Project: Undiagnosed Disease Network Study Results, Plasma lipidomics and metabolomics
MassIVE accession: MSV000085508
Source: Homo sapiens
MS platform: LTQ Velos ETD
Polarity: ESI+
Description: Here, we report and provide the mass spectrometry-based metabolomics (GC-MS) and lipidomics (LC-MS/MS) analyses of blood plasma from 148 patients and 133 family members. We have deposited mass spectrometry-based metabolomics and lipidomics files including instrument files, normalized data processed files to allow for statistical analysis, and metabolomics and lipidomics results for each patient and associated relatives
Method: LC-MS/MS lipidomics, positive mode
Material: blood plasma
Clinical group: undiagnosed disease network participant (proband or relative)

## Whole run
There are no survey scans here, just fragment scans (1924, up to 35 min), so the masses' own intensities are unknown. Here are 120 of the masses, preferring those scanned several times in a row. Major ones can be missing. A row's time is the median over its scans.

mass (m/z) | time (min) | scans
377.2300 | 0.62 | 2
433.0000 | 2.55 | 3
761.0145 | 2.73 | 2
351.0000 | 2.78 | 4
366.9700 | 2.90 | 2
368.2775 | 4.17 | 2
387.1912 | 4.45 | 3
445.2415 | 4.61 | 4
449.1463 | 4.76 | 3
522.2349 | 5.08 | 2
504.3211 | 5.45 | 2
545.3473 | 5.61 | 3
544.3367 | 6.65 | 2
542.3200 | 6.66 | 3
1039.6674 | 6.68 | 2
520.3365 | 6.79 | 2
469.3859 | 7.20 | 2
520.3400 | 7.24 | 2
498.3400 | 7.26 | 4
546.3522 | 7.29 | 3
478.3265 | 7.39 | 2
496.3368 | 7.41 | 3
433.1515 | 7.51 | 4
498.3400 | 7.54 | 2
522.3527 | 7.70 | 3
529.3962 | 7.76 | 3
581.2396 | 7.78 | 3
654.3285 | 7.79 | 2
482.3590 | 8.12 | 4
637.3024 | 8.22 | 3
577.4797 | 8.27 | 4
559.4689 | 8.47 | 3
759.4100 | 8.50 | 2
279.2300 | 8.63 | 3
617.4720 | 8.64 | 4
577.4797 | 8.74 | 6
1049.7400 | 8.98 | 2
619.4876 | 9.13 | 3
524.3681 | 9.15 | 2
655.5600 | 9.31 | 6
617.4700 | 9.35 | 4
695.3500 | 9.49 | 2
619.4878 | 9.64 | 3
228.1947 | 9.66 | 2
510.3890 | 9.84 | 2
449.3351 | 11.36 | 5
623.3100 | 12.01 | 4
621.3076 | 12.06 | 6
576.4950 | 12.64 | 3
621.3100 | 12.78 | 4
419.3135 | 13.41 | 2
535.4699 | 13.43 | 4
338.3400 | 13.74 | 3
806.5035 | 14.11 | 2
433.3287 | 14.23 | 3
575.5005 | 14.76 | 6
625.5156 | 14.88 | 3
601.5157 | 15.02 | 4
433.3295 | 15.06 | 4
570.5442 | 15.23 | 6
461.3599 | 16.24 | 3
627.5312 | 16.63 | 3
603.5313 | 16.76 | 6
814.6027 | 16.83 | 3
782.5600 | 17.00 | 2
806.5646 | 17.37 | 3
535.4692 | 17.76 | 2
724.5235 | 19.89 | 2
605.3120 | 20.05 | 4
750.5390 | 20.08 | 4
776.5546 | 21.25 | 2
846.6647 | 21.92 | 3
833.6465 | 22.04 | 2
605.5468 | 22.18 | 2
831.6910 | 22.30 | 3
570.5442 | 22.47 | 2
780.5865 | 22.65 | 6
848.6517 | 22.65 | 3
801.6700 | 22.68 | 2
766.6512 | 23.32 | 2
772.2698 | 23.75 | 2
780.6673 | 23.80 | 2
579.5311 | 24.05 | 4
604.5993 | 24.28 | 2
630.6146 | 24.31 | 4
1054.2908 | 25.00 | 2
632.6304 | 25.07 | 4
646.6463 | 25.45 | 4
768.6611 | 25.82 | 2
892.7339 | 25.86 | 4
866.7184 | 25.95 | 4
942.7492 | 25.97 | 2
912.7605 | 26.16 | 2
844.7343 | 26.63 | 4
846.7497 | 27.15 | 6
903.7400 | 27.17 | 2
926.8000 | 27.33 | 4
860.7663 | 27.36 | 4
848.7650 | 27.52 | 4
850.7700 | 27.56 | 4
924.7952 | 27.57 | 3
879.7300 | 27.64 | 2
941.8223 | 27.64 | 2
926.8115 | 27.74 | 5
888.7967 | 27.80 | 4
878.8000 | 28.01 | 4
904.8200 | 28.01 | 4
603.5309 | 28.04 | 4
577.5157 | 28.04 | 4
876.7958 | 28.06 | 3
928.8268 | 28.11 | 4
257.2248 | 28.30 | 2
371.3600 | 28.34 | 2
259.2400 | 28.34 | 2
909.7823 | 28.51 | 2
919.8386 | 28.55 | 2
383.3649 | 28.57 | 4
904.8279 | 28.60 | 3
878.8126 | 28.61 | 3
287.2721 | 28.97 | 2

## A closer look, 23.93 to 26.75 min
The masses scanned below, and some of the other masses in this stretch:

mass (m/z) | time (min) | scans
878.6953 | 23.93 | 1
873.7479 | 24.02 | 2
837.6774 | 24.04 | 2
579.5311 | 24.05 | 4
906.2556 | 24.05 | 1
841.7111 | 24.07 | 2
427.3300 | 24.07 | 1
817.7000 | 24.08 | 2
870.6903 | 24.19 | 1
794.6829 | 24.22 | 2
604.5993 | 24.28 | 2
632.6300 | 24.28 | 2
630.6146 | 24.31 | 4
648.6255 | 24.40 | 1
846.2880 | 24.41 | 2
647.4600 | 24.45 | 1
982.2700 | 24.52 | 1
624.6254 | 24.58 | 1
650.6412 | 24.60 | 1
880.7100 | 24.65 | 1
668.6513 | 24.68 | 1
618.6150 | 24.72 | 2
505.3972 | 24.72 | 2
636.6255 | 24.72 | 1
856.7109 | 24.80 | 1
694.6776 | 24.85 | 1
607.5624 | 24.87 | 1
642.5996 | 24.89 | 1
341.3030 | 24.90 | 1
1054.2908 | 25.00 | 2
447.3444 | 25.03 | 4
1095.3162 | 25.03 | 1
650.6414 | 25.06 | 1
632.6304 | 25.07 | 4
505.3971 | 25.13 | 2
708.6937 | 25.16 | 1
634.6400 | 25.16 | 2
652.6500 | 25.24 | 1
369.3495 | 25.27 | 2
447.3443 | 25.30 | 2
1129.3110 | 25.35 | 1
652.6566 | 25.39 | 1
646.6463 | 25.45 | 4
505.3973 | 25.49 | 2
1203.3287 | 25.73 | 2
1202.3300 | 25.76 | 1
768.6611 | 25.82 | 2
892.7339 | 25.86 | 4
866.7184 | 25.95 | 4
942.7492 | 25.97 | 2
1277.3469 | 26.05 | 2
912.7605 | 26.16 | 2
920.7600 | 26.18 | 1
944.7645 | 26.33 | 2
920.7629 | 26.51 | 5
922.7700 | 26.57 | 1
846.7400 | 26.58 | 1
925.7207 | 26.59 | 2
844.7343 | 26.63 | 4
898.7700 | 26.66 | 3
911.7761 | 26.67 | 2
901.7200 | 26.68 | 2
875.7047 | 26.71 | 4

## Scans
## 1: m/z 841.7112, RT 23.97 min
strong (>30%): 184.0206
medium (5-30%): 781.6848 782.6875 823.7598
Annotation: Tentative composition C49H98N2O6P+. A better scan would help confirm this. Much of the strong signal is not assigned to this ion.

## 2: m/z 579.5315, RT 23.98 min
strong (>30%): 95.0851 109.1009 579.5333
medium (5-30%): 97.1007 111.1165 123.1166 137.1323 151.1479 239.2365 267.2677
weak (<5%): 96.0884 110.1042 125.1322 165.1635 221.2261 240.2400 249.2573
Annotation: Tentative composition C37H71O4+.
Fragment ions: 579.5333 precursor; 267.2677 C18H35O+; 249.2573 C18H33+; 239.2365 C16H31O+; 221.2261 C16H29+; 165.1635 C12H21+; 151.1479 C11H19+; 137.1323 C10H17+; 125.1322 C9H17+; 123.1166 C9H15+; 111.1165 C8H15+; 109.1009 C8H13+; 97.1007 C7H13+; 95.0851 C7H11+

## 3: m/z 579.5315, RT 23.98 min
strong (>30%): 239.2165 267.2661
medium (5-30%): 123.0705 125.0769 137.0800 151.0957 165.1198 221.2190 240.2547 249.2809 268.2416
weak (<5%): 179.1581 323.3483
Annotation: Tentative composition C37H71O4+.

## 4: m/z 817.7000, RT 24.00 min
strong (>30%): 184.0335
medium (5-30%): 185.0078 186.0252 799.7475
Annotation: Tentative composition C47H96N2O6P+. The selected precursor is its M+2 isotope peak.

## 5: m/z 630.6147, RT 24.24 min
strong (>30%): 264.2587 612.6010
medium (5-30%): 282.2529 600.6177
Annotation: Ion formula C42H80NO2+; adduct and structure open. A better scan would help confirm this.

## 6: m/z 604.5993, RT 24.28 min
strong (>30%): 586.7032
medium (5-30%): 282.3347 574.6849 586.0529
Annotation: Ion formula C40H78NO2+; adduct and structure open. A better scan would help confirm this. Much of the strong signal is not assigned to this ion.

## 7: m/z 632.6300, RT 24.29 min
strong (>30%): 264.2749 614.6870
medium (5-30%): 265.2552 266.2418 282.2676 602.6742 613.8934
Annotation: Ion formula C42H82NO2+; adduct and structure open. A better scan would help confirm this. Much of the strong signal is not assigned to this ion.

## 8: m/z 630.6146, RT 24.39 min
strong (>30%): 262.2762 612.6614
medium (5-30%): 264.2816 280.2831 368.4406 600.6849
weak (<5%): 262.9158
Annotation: Ion formula C42H80NO2+; adduct and structure open. A better scan would help confirm this. Much of the strong signal is not assigned to this ion.

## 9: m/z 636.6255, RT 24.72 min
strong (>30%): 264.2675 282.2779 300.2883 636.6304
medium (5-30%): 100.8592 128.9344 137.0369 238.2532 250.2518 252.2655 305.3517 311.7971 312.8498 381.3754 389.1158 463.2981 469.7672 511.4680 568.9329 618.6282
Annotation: Cer 18:1;O2/23:0, C41H81NO3, [M+H]+; ceramide by its class-specific fragments. Double-bond positions are not determined.
Fragment ions: 636.6304 precursor; 300.2883 C18H38NO2+; 282.2779 C18H36NO+; 264.2675 C18H34N+; 250.2518 C17H32N+

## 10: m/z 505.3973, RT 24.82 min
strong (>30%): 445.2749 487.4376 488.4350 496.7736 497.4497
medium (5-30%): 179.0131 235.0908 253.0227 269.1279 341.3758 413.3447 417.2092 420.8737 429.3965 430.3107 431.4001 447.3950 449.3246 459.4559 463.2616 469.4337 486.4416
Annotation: Tentative composition C30H53N2O4+. A better scan would help confirm this.

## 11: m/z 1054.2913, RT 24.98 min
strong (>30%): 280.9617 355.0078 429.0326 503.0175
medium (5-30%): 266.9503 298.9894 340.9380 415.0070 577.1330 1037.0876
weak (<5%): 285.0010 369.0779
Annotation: Likely siloxane background ion. A better scan would help confirm this.

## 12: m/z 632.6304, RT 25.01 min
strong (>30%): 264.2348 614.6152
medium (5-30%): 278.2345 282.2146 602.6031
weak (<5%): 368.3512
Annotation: Ion formula C42H82NO2+; adduct and structure open. A better scan would help confirm this.

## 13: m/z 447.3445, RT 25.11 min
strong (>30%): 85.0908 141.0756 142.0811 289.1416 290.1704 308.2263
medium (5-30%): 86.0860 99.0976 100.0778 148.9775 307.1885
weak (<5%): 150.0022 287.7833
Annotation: Tentative composition C28H47O4+. Much of the strong signal is not assigned to this ion.

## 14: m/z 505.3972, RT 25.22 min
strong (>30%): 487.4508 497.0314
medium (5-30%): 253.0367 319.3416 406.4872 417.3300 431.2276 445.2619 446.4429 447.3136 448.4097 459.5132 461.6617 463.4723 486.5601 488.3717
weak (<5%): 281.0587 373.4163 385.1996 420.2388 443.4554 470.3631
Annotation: Tentative composition C30H53N2O4+.

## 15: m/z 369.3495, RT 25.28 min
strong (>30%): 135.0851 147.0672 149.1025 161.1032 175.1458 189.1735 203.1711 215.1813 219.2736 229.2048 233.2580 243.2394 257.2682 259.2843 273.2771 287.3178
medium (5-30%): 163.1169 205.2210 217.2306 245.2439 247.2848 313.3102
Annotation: Ion formula C27H45+; adduct and structure open. A better scan would help confirm this. Much of the strong signal is not assigned to this ion.

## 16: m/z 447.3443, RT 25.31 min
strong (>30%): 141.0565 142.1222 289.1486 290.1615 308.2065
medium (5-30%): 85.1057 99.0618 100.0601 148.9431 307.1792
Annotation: Tentative composition C28H47O4+. A better scan would help confirm this. Much of the strong signal is not assigned to this ion.

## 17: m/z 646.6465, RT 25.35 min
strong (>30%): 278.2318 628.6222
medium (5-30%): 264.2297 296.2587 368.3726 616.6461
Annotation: Ion formula C43H84NO2+; adduct and structure open. A better scan would help confirm this. Much of the strong signal is not assigned to this ion.

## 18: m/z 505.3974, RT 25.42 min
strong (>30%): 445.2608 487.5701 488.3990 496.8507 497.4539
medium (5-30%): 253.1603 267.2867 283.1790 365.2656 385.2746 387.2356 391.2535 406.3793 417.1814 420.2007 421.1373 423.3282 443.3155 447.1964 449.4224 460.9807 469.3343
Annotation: Ion formula C30H53N2O4+; adduct and structure open. A better scan would help confirm this.

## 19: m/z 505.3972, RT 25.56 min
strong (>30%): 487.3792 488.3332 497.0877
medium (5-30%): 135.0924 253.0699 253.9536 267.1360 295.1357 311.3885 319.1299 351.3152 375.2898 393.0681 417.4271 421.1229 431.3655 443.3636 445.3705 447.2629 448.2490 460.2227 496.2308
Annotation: Tentative composition C30H53N2O4+. A better scan would help confirm this.

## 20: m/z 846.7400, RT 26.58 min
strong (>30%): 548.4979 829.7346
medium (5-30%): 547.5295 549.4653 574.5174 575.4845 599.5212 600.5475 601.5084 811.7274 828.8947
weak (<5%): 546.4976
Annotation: Tentative composition C53H98NO6+. The selected precursor is its M+2 isotope peak.

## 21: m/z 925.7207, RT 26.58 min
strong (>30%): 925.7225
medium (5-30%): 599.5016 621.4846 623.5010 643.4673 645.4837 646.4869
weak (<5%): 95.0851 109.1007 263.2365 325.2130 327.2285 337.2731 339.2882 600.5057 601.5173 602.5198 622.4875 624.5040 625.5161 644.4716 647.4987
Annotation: Ion C59H98NaO6+, likely [M+Na]+ of C59H98O6; structure open. Class: Glycerolipids.
Fragment ions: 925.7225 precursor; 647.4987 C41H68NaO4+; 643.4673 C41H64NaO4+; 601.5173 C39H69O4+; 599.5016 C39H67O4+; 339.2882 C21H39O3+; 337.2731 C21H37O3+; 327.2285 C20H32NaO2+; 325.2130 C20H30NaO2+; 263.2365 C18H31O+; 109.1007 C8H13+; 95.0851 C7H11+

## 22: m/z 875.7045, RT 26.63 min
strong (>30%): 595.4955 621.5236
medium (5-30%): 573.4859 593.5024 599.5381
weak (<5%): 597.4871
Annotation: Ion formula C55H96NaO6+; adduct and structure open. A better scan would help confirm this.

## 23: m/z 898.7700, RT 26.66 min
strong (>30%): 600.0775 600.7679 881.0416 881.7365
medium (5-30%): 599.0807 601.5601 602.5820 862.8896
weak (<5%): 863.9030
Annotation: Tentative composition C57H102NO6+. The selected precursor is its M+2 isotope peak.

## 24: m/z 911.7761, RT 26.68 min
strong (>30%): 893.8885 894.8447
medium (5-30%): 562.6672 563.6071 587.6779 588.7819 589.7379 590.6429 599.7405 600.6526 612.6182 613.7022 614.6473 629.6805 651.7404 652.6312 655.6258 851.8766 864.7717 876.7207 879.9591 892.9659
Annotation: Tentative composition C57H103N2O6+. This ion alone may not settle the call.

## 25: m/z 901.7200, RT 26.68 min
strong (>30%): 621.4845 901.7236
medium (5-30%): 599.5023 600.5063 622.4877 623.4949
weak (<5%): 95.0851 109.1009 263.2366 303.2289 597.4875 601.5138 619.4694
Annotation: Tentative composition C57H98NaO6+.
Fragment ions: 901.7236 precursor; 601.5138 C37H70NaO4+; 599.5023 C39H67O4+; 597.4875 C39H65O4+; 303.2289 C18H32NaO2+; 263.2366 C18H31O+; 109.1009 C8H13+; 95.0851 C7H11+

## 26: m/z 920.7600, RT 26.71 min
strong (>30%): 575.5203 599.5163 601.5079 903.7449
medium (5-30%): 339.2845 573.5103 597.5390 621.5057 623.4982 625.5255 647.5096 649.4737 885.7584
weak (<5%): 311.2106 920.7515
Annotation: Elutes with scan 21, and together they fit one molecule, C59H98O6, as [M+Na]+ there and [M+NH4]+ here. That would make the ion C59H102NO6+.

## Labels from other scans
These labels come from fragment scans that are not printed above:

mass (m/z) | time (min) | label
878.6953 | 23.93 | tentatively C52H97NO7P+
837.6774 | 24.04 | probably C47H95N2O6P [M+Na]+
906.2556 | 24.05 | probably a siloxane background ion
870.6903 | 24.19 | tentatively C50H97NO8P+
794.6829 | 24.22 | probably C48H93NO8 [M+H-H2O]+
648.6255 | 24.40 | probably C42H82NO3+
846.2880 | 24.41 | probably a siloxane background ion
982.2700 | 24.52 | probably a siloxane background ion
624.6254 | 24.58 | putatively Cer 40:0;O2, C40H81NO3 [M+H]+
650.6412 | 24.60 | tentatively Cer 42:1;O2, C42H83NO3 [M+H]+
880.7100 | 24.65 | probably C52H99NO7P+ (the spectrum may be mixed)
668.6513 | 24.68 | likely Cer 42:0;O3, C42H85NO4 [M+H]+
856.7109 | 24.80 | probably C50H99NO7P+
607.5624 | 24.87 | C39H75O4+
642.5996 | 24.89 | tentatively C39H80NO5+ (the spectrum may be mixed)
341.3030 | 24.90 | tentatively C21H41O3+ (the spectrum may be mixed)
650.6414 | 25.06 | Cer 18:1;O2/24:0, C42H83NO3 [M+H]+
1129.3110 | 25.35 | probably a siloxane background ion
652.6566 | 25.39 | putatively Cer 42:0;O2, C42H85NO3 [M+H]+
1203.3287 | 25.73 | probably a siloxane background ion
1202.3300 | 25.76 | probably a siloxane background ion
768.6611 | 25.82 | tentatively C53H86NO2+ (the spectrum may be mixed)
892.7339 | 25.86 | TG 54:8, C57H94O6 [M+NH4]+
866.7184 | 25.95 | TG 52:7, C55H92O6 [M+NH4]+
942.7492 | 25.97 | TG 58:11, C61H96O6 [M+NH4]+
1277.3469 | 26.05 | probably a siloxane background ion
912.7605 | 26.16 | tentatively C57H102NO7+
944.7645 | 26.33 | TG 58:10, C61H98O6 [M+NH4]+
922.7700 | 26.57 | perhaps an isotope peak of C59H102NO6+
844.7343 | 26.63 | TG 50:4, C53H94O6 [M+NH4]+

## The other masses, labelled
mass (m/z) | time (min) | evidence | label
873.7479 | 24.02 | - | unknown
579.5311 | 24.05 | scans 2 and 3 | tentatively C37H71O4+
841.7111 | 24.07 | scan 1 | tentatively C49H98N2O6P+ (the spectrum may be mixed)
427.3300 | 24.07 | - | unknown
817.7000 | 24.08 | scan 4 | perhaps an isotope peak of C47H96N2O6P+
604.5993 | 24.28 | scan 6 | probably C40H78NO2+ (the spectrum may be mixed)
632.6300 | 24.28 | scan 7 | probably C42H82NO2+ (the spectrum may be mixed)
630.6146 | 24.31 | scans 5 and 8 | probably C42H80NO2+
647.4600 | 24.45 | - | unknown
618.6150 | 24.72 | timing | probably [M+H-H2O]+ of the molecule that gives 636.6255 (Cer 18:1;O2/23:0)
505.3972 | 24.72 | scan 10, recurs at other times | tentatively C30H53N2O4+ (perhaps background, or a peak's tail)
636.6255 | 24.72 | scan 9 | Cer 18:1;O2/23:0, C41H81NO3 [M+H]+
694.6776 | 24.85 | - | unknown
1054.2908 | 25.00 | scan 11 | probably a siloxane background ion
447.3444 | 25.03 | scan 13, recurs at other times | tentatively C28H47O4+ (the spectrum may be mixed) (perhaps background, or a peak's tail)
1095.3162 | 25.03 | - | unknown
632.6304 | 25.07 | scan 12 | probably C42H82NO2+
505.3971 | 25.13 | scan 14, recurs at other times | tentatively C30H53N2O4+ (perhaps background, or a peak's tail)
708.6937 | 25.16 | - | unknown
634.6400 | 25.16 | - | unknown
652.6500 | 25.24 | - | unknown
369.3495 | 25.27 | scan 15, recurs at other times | probably C27H45+ (the spectrum may be mixed) (perhaps background, or a peak's tail)
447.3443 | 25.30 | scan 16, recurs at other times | tentatively C28H47O4+ (the spectrum may be mixed) (perhaps background, or a peak's tail)
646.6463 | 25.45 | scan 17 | probably C43H84NO2+ (the spectrum may be mixed)
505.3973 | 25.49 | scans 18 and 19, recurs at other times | probably C30H53N2O4+ (perhaps background, or a peak's tail)
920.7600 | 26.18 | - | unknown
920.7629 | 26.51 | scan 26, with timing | probably [M+NH4]+ of the molecule that gives 925.7207 (C59H98O6)
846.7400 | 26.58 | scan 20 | perhaps an isotope peak of C53H98NO6+
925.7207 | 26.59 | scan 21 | probably C59H98O6 [M+Na]+
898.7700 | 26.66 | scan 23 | perhaps an isotope peak of C57H102NO6+
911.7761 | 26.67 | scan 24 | tentatively C57H103N2O6+
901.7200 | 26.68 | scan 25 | tentatively C57H98NaO6+
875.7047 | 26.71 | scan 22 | probably C55H96NaO6+

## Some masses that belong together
- At 24.72 min, 2 masses probably come from one molecule, Cer 18:1;O2/23:0 (C41H81NO3): 636.6255 [M+H]+ and 618.6150 [M+H-H2O]+.
- At 26.59 min, 2 masses probably come from one molecule, C59H98O6: 925.7207 [M+Na]+ and 920.7629 [M+NH4]+.